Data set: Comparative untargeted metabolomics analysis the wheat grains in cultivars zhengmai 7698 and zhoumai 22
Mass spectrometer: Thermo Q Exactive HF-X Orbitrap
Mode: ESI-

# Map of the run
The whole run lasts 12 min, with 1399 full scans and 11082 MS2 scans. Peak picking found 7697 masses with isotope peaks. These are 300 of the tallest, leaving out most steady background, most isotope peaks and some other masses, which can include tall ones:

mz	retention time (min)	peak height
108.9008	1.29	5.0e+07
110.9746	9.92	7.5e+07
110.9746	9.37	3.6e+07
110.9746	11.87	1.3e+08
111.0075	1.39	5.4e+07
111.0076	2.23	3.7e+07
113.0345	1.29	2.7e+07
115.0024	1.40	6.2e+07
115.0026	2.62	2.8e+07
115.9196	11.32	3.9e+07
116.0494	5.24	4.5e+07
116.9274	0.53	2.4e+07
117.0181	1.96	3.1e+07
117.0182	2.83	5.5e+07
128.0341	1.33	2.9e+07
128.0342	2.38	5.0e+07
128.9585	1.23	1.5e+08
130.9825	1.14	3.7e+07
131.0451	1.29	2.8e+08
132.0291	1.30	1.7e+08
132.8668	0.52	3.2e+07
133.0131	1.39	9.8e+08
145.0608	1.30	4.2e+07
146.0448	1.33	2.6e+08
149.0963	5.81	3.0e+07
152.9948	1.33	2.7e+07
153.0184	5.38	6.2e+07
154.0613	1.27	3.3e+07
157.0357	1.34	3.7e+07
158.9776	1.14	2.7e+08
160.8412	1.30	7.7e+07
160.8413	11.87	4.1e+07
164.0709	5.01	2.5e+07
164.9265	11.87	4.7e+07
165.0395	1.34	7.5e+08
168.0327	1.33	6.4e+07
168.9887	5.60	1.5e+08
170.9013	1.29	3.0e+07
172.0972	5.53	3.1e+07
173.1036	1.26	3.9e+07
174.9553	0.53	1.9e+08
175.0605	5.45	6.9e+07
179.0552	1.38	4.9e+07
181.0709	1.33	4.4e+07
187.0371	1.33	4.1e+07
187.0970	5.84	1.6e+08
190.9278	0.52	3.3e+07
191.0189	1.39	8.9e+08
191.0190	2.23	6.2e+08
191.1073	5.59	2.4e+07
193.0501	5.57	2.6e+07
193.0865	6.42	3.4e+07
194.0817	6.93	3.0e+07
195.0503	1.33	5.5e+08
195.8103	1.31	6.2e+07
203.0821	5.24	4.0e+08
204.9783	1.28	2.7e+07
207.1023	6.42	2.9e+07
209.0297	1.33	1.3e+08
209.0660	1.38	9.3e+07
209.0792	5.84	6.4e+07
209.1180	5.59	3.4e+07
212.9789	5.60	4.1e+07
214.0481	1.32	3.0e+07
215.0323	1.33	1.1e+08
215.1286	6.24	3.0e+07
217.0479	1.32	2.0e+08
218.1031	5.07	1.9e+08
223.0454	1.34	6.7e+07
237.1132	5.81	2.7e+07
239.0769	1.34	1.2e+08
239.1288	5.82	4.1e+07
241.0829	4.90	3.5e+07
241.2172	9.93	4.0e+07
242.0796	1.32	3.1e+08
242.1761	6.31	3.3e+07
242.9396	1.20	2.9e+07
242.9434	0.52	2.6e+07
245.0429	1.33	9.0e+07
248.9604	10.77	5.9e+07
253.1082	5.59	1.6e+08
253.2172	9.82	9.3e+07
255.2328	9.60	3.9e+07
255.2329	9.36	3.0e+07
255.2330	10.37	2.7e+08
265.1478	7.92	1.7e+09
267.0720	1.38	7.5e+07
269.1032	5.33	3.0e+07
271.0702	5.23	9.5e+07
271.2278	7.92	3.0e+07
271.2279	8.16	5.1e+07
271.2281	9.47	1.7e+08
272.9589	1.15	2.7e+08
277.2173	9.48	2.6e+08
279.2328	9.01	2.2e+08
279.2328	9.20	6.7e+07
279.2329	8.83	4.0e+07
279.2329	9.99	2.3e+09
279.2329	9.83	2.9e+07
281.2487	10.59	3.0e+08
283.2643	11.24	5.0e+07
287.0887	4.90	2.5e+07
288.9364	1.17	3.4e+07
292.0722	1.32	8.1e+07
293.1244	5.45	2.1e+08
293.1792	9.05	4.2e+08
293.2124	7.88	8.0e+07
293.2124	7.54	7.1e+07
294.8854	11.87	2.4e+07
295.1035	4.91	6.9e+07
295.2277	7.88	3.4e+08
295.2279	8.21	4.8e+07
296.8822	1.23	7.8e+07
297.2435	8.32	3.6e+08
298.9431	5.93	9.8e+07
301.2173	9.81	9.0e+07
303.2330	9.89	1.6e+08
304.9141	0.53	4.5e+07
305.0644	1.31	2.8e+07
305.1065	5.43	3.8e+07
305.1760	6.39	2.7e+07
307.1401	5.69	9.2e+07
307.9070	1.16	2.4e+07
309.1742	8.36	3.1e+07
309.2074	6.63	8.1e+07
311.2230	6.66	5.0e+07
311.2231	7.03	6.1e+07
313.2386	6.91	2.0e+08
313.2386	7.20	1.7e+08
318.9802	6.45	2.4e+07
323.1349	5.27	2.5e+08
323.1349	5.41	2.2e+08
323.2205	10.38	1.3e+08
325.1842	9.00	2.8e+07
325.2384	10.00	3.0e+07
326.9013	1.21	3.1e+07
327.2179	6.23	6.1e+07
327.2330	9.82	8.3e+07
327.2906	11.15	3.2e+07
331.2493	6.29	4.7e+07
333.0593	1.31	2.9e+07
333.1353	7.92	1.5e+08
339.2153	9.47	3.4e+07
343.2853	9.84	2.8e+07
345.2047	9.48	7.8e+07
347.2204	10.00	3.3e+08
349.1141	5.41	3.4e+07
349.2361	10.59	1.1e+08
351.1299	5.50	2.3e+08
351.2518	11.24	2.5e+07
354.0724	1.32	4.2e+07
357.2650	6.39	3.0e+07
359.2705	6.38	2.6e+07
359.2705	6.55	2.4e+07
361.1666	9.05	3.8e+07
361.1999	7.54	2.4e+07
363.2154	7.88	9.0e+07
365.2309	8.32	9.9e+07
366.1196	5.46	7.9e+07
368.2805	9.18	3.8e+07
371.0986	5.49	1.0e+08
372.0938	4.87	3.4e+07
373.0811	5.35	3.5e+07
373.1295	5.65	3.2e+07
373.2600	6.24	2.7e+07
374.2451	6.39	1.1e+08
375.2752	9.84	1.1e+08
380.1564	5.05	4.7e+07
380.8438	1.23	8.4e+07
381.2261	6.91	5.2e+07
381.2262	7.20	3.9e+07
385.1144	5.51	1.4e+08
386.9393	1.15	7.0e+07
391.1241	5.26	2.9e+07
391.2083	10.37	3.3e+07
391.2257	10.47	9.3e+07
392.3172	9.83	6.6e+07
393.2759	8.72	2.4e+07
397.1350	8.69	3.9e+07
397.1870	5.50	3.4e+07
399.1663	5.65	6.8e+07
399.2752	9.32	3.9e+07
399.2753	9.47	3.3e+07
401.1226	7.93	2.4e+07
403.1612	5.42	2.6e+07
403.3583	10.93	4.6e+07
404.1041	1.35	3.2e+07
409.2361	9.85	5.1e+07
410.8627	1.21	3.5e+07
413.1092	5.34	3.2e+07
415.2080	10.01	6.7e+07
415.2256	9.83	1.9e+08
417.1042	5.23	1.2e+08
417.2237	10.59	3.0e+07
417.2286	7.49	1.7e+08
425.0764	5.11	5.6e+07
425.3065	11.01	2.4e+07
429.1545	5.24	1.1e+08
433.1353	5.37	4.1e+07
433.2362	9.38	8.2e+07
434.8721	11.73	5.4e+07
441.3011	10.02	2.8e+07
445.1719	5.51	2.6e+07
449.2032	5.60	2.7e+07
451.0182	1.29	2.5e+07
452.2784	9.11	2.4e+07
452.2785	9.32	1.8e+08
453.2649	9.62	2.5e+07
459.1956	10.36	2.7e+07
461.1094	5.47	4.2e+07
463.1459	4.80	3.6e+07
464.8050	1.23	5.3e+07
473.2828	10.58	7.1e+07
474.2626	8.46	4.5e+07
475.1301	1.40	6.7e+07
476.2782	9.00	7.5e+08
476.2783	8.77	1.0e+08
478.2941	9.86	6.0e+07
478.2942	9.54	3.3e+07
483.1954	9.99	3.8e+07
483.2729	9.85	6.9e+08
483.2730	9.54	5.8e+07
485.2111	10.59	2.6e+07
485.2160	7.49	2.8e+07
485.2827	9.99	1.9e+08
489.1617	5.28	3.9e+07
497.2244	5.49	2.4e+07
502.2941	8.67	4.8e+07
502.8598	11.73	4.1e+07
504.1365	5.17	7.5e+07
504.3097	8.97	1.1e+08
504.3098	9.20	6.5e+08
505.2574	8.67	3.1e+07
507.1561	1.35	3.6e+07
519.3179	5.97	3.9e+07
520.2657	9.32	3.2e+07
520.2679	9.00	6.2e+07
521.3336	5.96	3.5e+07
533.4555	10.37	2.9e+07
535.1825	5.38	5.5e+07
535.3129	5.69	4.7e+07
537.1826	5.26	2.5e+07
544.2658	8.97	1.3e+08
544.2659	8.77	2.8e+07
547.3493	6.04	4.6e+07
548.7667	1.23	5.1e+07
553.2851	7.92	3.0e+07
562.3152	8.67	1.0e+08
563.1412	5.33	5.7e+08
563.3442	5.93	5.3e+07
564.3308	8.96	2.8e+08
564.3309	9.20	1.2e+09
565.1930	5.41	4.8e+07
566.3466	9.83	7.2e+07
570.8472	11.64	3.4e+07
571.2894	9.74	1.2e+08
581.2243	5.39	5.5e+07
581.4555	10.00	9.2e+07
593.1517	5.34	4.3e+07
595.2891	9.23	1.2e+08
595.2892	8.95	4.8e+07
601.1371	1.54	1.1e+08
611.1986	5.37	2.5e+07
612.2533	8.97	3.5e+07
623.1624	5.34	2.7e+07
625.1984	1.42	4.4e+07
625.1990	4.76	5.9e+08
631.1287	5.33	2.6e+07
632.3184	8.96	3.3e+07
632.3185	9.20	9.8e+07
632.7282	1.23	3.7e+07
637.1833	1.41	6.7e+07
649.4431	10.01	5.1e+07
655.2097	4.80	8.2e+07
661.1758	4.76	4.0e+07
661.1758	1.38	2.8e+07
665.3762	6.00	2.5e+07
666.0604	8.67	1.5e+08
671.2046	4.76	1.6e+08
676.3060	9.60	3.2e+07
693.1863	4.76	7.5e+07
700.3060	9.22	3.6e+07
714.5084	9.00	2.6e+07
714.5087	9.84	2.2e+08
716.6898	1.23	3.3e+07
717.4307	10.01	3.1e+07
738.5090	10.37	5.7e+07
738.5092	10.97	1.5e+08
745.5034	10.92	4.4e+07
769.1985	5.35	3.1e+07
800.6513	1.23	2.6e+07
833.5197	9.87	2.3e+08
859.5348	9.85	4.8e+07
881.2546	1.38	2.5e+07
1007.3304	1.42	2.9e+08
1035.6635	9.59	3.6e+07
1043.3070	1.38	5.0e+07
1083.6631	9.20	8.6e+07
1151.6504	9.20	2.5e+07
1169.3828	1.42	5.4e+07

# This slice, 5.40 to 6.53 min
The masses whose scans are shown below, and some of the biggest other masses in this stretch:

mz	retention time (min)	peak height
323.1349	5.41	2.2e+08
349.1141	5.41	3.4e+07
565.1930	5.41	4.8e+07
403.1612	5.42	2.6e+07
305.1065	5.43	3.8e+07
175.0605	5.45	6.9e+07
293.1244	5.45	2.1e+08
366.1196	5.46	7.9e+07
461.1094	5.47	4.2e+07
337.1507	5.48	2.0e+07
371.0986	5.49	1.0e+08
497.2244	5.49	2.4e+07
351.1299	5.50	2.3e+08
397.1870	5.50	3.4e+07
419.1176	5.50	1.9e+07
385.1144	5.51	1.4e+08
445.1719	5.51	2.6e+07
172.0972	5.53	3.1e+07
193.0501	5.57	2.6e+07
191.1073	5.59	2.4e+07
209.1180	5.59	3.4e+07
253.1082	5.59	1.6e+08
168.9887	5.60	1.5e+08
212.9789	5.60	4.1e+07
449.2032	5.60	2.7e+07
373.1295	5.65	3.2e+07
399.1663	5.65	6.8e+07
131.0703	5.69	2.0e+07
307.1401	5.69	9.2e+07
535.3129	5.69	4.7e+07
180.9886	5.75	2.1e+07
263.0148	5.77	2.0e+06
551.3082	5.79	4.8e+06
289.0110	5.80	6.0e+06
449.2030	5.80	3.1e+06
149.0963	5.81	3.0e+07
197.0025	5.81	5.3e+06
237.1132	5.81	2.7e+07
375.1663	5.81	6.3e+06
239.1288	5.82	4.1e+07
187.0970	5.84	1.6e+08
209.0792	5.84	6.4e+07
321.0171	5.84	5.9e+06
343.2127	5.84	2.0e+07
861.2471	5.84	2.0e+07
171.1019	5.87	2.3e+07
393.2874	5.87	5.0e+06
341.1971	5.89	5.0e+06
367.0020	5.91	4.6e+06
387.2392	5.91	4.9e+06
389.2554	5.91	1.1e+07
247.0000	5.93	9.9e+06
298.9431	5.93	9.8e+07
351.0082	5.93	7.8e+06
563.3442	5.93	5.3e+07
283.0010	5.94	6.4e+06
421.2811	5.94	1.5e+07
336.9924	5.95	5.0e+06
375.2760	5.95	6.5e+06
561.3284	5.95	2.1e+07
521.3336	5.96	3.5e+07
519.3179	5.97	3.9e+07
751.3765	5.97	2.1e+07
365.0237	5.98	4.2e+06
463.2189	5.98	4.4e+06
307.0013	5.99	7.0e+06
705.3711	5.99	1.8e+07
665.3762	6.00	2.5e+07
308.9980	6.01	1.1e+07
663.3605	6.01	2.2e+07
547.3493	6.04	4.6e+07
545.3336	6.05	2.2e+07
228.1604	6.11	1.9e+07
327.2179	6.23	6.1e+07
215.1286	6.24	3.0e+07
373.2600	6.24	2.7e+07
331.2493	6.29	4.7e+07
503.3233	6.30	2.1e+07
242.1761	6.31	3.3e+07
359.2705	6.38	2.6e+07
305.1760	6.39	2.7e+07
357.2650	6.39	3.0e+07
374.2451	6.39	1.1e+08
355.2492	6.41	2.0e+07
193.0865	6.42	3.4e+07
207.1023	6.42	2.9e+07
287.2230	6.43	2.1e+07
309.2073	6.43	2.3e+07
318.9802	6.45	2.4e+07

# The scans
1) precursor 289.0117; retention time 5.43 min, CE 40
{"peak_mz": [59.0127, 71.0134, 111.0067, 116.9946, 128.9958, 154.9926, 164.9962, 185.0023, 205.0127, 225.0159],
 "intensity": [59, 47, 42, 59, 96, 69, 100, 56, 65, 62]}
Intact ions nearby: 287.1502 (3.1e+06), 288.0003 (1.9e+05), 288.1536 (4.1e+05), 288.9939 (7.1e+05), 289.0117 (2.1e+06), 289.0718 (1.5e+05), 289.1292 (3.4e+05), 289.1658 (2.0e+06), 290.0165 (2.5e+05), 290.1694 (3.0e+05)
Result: Unknown. The spectrum may be mixed.

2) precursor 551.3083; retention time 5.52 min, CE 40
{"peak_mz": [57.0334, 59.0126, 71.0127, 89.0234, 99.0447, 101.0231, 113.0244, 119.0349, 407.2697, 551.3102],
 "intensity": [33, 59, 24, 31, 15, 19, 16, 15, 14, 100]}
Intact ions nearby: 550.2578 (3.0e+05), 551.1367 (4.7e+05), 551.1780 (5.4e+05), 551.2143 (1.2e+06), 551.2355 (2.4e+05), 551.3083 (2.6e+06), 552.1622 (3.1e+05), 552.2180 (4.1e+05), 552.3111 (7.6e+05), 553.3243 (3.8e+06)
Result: No confident match or formula.

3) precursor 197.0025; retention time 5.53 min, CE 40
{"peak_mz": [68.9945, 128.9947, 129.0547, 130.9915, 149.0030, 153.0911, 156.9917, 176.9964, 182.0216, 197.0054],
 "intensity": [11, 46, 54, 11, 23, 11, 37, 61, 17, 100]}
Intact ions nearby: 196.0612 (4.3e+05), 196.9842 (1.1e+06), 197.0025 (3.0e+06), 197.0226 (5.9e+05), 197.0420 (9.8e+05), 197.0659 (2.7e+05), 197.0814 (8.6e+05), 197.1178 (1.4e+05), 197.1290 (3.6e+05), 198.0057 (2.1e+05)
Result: No annotation. The spectrum may be mixed.

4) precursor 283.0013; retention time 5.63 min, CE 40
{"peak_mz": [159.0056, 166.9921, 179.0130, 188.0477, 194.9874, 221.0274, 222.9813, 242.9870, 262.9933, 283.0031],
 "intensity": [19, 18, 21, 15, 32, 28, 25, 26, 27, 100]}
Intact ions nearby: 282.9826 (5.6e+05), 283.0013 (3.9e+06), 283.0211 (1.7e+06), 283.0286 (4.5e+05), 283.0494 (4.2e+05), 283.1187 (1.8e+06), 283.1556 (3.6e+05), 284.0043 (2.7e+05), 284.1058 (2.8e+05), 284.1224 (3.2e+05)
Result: Precursor loses HF to 262.9933. The spectrum may be mixed.

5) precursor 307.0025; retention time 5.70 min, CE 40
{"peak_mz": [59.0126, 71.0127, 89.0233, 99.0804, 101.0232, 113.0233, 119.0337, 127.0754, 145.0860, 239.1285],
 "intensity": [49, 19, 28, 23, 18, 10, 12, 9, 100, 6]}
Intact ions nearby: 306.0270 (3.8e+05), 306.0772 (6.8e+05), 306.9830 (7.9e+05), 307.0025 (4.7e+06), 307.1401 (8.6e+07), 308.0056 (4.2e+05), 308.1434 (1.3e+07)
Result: Not annotated. The spectrum may be mixed.

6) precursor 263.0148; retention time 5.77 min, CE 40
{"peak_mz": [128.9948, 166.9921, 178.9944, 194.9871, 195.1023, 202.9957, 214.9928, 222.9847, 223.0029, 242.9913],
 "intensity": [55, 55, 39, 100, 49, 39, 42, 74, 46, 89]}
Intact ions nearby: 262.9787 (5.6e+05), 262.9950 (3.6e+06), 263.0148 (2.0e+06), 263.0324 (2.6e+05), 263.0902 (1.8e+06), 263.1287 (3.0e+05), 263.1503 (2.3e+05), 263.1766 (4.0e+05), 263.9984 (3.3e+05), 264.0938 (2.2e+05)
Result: Unknown. The spectrum may be mixed.

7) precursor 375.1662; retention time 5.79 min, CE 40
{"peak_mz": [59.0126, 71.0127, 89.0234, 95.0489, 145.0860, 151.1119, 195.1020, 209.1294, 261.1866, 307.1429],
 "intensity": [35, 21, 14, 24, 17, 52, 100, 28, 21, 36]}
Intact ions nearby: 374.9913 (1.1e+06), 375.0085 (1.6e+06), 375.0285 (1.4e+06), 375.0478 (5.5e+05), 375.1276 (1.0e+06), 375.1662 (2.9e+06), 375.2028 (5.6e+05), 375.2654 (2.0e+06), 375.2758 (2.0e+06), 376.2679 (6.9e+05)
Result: The ion is C17H27O9-. Estimated probability 0.96.
Assigned peaks: 59.0126 = C2H3O2- | 71.0127 = C3H3O2- | 89.0234 = C3H5O3- | 95.0489 = C6H7O- | 145.0860 = C7H13O3- | 151.1119 = C10H15O- | 195.1020 = C11H15O3-

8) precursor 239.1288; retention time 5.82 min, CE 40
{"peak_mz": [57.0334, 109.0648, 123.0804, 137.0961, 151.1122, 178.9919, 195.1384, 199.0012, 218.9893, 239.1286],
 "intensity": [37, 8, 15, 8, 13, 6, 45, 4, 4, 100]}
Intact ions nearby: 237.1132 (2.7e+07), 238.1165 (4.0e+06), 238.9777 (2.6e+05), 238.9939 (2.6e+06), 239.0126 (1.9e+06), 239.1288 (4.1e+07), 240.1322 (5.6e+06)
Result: C13H19O4-; most likely C13H20O4 as [M-H]-. No structure assigned. Estimated probability 0.96.
Assigned peaks: 57.0334 = C3H5O- | 109.0648 = C7H9O- | 123.0804 = C8H11O- | 137.0961 = C9H13O- | 151.1122 = C10H15O- (loss of C3H4O3) | 195.1384 = C12H19O2- (loss of CO2) | 239.1286 = C13H19O4- (precursor)

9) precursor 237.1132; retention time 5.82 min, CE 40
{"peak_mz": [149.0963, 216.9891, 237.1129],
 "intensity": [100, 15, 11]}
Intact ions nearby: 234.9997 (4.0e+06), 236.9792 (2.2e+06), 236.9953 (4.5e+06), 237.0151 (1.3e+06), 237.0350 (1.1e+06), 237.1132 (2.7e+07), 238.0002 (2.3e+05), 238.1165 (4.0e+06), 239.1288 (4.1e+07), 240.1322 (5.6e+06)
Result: C13H17O4-; most likely C13H18O4 as [M-H]-. No structure assigned. Estimated probability 0.99.
Assigned peaks: 149.0963 = C10H13O- (loss of C3H4O3) | 237.1129 = C13H17O4- (precursor)
Candidates for C13H18O4 [M-H]-, with the chance of each: C=CC=CC1(C)CC(C(=O)CC(C)O)C(=O)O1, p=12% | other, p=88%

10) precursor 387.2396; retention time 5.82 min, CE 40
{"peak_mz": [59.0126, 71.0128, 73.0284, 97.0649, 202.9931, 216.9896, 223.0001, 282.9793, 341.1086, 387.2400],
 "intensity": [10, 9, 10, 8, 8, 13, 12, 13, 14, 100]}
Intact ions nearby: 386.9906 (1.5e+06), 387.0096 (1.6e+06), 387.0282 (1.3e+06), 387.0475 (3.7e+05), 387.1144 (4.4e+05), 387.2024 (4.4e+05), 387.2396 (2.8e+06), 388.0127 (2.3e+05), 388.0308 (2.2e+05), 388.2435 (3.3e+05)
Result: Unknown. The spectrum may be mixed.

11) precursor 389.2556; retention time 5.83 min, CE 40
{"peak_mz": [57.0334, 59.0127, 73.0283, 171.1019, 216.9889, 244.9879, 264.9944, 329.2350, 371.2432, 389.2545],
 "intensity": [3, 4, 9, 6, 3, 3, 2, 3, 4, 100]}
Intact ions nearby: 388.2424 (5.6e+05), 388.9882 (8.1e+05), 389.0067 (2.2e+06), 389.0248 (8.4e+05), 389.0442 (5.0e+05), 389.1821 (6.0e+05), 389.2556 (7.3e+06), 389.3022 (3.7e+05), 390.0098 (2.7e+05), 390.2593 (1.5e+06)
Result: Precursor loses H2O to 371.2432.

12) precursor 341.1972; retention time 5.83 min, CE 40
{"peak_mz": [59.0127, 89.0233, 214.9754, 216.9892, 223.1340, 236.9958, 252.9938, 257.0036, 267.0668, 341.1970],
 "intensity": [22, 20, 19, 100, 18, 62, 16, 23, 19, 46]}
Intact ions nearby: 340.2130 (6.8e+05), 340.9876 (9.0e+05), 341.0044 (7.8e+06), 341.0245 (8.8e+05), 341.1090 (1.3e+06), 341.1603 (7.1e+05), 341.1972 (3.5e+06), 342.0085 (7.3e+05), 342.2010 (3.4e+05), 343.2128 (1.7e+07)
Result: No confident match or formula. The spectrum may be mixed.

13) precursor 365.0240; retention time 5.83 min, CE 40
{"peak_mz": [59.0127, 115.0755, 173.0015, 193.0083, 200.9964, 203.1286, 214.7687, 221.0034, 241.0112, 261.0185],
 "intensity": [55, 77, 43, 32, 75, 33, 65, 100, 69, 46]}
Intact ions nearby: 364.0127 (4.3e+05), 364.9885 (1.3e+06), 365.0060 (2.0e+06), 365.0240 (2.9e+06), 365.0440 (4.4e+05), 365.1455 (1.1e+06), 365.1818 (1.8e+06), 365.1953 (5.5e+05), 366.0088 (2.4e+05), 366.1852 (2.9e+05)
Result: Not annotated. The spectrum may be mixed.

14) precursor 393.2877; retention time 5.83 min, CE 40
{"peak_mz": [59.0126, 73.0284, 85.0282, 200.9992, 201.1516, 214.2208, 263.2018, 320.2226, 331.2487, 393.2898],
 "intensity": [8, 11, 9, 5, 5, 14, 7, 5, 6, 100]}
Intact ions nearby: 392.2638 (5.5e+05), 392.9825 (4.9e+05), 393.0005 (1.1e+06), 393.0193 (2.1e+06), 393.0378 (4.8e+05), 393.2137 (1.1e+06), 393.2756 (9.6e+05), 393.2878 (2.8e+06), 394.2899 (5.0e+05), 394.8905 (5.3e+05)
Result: No annotation. The spectrum may be mixed.

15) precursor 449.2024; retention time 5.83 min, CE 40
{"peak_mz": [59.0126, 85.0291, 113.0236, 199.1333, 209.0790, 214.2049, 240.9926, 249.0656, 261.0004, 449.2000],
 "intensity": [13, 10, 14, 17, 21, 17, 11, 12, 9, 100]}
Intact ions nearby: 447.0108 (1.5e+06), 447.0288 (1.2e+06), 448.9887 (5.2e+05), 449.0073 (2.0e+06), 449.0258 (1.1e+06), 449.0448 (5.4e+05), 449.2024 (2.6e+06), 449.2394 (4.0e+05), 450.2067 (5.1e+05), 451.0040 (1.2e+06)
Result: Tentative composition C20H33O11-. The spectrum may be mixed.

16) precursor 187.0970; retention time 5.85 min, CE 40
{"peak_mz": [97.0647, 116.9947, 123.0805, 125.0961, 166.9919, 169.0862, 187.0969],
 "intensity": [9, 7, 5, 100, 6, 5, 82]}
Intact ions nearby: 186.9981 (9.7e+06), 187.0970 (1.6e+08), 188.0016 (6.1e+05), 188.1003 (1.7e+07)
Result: Best structure, with high confidence: Azelaic acid, O=C(O)CCCCCCCC(=O)O (C9H16O4, [M-H]-). Estimated probability 0.91. Likely class: Fatty Acyls.
Assigned peaks: 97.0647 = C6H9O- (loss of C3H6O3) | 123.0805 = C8H11O- (loss of CH2O2 + H2O) | 125.0961 = C8H13O- (loss of CH2O3) | 169.0862 = C9H13O3- (loss of H2O) | 187.0969 = C9H15O4- (precursor)
Candidates for C9H16O4 [M-H]-, with the chance of each: Azelaic acid, O=C(O)CCCCCCCC(=O)O, p=91% | other, p=9%

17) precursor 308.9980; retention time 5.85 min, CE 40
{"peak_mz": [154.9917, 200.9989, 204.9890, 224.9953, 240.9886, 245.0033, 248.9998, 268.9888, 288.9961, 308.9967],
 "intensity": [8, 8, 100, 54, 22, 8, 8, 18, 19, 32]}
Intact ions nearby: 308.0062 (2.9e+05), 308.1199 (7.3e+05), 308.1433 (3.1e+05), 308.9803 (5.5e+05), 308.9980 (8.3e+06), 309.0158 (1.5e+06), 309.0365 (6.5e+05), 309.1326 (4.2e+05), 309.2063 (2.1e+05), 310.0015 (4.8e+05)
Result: Tentative composition C12H3F6O3-. A better scan would help confirm this. Estimated probability 0.79.

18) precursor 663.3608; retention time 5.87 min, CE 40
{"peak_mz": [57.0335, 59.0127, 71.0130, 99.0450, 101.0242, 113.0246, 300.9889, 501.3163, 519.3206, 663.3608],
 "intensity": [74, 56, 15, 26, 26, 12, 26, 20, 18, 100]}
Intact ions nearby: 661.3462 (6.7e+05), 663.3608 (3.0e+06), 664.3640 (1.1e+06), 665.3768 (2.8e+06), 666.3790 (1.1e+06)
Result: Not annotated.

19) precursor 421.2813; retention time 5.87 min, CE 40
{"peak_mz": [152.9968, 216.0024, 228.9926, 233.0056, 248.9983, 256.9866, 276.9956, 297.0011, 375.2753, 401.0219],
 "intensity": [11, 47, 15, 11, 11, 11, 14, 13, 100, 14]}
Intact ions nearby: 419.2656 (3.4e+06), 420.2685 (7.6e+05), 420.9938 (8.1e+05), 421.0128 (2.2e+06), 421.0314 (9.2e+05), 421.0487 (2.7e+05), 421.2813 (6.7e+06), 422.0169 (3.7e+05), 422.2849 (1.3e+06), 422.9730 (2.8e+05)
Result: Tentative composition C21H41O8-. Another ion of the same compound would help confirm this.

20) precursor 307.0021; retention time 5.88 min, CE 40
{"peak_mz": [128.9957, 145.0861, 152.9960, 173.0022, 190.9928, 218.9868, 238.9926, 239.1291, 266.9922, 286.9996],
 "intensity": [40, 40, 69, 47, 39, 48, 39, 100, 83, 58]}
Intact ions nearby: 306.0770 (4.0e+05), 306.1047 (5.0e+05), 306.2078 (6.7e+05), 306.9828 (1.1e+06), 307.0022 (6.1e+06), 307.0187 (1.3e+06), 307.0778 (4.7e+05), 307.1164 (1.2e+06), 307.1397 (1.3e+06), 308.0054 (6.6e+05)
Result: The ion at 152.9960 would be the monomer if this is a proton-bound dimer. The spectrum may be mixed.

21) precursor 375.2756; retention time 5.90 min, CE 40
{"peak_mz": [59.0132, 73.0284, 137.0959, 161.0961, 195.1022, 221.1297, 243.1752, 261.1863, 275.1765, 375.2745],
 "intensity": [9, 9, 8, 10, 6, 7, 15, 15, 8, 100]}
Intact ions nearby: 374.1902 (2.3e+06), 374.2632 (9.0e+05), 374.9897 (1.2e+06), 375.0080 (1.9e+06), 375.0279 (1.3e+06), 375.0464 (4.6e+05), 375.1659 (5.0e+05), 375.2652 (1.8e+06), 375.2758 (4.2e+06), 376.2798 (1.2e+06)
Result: Tentative composition C20H39O6-. A better scan would help confirm this. The spectrum may be mixed.

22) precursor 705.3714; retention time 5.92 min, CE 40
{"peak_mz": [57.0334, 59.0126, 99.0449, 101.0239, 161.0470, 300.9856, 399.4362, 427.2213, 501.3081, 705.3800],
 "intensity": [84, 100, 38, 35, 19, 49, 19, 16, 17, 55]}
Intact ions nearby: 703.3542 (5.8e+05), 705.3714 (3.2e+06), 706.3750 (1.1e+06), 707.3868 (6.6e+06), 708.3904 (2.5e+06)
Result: Formula candidates: C35H53N4O11- 0.10.

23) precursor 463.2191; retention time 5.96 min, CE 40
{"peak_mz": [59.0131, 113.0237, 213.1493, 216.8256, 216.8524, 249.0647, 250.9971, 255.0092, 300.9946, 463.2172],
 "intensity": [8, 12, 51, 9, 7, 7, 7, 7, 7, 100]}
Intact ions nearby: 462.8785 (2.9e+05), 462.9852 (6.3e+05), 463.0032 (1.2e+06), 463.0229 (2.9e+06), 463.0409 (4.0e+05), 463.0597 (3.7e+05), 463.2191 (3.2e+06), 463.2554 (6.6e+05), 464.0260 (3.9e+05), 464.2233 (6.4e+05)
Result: The ion is C21H35O11-. Estimated probability 0.97.
Assigned peaks: 59.0131 = C2H3O2- | 113.0237 = C5H5O3- | 213.1493 = C12H21O3- | 463.2172 = C21H35O11- (precursor)

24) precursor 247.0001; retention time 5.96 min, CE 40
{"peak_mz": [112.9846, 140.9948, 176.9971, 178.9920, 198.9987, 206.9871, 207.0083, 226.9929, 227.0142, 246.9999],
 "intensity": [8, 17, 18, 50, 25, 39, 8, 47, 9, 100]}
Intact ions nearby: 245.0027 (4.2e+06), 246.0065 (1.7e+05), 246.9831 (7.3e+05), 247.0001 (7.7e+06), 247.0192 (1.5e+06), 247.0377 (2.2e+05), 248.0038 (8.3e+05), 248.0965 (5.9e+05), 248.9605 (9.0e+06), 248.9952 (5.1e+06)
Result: The ion is C8H2F7O-.

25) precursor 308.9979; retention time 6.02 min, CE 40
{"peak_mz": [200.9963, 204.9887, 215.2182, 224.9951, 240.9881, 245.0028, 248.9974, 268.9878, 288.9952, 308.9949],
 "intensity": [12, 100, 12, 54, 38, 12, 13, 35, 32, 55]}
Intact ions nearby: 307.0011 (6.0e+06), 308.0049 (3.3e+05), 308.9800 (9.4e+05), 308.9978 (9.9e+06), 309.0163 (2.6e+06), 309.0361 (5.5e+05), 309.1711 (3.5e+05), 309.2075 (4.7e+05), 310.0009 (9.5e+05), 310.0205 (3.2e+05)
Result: Tentative composition C7H5F7NaO4-. Another ion of the same compound would help confirm this. Estimated probability 0.63.
Assigned peaks: 200.9963 = C6H2F5O2- | 224.9951 = C6H3F5NaO2- (loss of CH2F2O2) | 240.9881 = C6H3F5NaO3- (loss of CH2F2O) | 248.9974 = C7H3F6O3- | 308.9949 = C7H5F7NaO4- (precursor)

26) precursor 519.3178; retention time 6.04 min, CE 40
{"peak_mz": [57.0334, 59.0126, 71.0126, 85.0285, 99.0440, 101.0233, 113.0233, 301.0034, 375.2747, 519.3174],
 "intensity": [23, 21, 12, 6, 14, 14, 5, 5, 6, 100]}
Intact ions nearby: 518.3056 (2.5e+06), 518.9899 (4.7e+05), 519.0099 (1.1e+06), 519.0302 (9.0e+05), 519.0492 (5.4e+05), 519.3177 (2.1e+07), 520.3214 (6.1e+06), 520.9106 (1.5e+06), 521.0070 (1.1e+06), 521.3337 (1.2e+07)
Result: The ion is C26H47O10-. A better scan would help confirm this. Estimated probability 0.92.
Assigned peaks: 57.0334 = C3H5O- | 59.0126 = C2H3O2- | 71.0126 = C3H3O2- | 85.0285 = C4H5O2- | 99.0440 = C5H7O2- | 101.0233 = C4H5O3- | 113.0233 = C5H5O3- | 519.3174 = C26H47O10- (precursor)

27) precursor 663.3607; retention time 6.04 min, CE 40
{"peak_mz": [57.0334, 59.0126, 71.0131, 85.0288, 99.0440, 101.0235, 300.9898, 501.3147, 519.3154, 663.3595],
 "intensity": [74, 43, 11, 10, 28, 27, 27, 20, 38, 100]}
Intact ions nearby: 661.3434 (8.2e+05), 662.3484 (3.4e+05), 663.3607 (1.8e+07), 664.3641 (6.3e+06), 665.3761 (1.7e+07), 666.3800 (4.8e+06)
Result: No annotation.

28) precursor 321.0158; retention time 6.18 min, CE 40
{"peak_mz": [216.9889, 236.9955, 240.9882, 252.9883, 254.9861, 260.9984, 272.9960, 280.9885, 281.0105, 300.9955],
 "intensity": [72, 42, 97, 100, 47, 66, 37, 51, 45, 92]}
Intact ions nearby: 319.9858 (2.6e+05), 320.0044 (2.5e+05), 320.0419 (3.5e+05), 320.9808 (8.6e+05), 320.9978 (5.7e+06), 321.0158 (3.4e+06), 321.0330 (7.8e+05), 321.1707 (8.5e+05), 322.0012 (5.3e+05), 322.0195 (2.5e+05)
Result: Unassigned. The spectrum may be mixed.

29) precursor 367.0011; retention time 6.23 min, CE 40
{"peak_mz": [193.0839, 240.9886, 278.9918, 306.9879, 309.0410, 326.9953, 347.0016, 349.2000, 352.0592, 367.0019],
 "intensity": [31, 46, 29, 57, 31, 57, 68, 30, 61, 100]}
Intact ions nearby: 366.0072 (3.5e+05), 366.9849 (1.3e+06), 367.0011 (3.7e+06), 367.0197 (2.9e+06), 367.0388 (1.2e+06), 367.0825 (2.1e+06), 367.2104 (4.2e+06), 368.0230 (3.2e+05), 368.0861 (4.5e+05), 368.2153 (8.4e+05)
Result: Reads as metal adduct ion. Estimated probability 0.70. The spectrum may be mixed.

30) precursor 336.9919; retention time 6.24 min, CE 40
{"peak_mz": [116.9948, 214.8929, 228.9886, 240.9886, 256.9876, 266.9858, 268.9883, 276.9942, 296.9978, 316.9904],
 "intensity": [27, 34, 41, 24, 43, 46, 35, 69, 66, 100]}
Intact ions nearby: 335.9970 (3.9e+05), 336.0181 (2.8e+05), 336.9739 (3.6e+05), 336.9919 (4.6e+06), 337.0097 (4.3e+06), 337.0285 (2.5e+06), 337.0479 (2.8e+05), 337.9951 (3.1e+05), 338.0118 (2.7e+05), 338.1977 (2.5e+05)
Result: Reads as metal adduct ion. Estimated probability 0.64. The spectrum may be mixed.

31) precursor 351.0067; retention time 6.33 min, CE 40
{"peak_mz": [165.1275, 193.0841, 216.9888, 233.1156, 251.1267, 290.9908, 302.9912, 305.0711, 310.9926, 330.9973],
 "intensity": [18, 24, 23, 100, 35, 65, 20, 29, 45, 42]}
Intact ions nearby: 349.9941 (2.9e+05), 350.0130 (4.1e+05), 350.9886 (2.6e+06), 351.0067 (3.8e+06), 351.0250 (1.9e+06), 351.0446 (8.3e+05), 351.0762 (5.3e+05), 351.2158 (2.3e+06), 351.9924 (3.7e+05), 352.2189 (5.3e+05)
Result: Precursor loses HF to 330.9973. The spectrum may be mixed.

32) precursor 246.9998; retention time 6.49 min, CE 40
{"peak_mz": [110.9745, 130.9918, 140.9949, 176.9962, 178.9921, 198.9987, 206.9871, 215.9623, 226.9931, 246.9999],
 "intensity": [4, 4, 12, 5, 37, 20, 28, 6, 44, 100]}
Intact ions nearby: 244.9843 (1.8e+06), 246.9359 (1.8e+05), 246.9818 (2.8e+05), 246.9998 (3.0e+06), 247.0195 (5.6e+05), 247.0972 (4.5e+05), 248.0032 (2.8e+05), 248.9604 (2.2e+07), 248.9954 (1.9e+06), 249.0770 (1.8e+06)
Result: The ion is C8H2F7O-. Estimated probability 0.95.
Assigned peaks: 176.9962 = C7HF4O- (loss of CHF3) | 226.9931 = C8HF6O- (loss of HF) | 246.9999 = C8H2F7O- (precursor)

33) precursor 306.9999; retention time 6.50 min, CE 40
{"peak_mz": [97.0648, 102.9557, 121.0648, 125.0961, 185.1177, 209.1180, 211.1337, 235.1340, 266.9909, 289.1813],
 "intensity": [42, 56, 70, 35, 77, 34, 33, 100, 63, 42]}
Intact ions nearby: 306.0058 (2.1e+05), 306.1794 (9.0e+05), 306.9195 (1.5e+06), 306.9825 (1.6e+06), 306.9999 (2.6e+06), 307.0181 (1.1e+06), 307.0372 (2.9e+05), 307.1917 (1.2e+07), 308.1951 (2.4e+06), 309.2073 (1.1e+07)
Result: Unassigned. The spectrum may be mixed.

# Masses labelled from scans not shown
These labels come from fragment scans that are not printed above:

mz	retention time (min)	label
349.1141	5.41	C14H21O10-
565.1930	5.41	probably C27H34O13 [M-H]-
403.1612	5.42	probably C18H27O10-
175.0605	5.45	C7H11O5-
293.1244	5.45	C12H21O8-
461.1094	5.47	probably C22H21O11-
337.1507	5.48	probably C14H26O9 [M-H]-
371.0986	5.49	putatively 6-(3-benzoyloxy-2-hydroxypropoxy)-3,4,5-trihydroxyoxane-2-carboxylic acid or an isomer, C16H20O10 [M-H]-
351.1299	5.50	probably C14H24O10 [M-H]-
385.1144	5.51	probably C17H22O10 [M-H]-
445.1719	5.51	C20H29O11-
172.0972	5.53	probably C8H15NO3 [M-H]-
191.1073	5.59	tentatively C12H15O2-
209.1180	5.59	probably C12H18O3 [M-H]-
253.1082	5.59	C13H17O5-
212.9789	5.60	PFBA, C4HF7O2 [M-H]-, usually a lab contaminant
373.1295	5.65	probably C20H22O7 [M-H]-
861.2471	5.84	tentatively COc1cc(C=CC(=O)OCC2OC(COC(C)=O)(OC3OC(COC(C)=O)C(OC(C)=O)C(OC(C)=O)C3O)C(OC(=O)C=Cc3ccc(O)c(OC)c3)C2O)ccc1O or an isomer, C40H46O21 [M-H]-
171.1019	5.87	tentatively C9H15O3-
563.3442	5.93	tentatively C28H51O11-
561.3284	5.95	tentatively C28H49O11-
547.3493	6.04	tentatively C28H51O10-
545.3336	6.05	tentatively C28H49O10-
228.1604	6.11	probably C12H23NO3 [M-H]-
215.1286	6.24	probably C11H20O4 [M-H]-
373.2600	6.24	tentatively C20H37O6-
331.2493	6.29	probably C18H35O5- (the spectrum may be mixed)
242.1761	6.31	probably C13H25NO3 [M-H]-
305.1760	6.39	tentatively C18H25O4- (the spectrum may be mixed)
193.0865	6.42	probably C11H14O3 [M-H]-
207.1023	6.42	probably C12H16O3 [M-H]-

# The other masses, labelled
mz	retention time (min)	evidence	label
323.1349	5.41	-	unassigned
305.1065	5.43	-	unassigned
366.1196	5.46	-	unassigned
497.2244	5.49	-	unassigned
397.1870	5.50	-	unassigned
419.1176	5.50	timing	probably [M-H+HCOONa]- of the molecule that gives 351.1299 (C14H24O10)
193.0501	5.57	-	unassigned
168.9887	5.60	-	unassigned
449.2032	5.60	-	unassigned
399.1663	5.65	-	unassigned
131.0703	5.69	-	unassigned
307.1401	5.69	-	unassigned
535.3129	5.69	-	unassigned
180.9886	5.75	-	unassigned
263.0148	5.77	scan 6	unassigned
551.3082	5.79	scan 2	unassigned
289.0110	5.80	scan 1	unassigned
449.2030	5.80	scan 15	tentatively C20H33O11- (the spectrum may be mixed)
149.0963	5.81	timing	probably an in-source fragment of the molecule that gives 237.1132 (C13H18O4)
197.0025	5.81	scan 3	unassigned
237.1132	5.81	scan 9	probably C13H18O4 [M-H]-
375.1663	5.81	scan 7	C17H27O9-
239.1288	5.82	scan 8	probably C13H20O4 [M-H]-
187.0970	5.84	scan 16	Azelaic acid, C9H16O4 [M-H]-
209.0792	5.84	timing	probably [M+Na-2H]- of the molecule that gives 187.0970 (Azelaic acid)
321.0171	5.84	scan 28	unassigned
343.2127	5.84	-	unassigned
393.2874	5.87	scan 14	unassigned
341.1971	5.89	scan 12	unassigned
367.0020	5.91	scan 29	probably a metal adduct ion
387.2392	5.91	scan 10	unassigned
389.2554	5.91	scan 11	unassigned
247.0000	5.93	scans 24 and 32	probably C8H2F7O-
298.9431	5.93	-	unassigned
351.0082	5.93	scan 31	unassigned
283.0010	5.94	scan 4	unassigned
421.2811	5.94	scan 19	tentatively C21H41O8-
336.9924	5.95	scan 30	probably a metal adduct ion
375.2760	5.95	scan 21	tentatively C20H39O6- (the spectrum may be mixed)
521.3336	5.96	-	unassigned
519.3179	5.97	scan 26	probably C26H47O10-
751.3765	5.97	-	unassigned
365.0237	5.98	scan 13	unassigned
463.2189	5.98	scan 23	C21H35O11-
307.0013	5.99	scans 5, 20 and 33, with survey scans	probably an isotope peak of 305.0030
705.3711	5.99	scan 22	unassigned
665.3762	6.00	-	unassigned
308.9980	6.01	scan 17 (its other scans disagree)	tentatively C12H3F6O3-
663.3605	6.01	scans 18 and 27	unassigned
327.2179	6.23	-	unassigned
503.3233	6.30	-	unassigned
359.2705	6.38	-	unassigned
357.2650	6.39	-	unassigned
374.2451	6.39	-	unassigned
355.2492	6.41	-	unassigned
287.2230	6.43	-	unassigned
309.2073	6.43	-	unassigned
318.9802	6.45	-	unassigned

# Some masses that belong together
- At 5.50 min, 2 masses probably come from one molecule, C14H24O10: 351.1299 [M-H]- and 419.1176 [M-H+HCOONa]-.
- At 5.81 min, 2 masses probably come from one molecule, C13H18O4: 237.1132 [M-H]- and 149.0963 fragment.
- At 5.84 min, 2 masses probably come from one molecule, Azelaic acid (C9H16O4): 187.0970 [M-H]- and 209.0792 [M+Na-2H]-.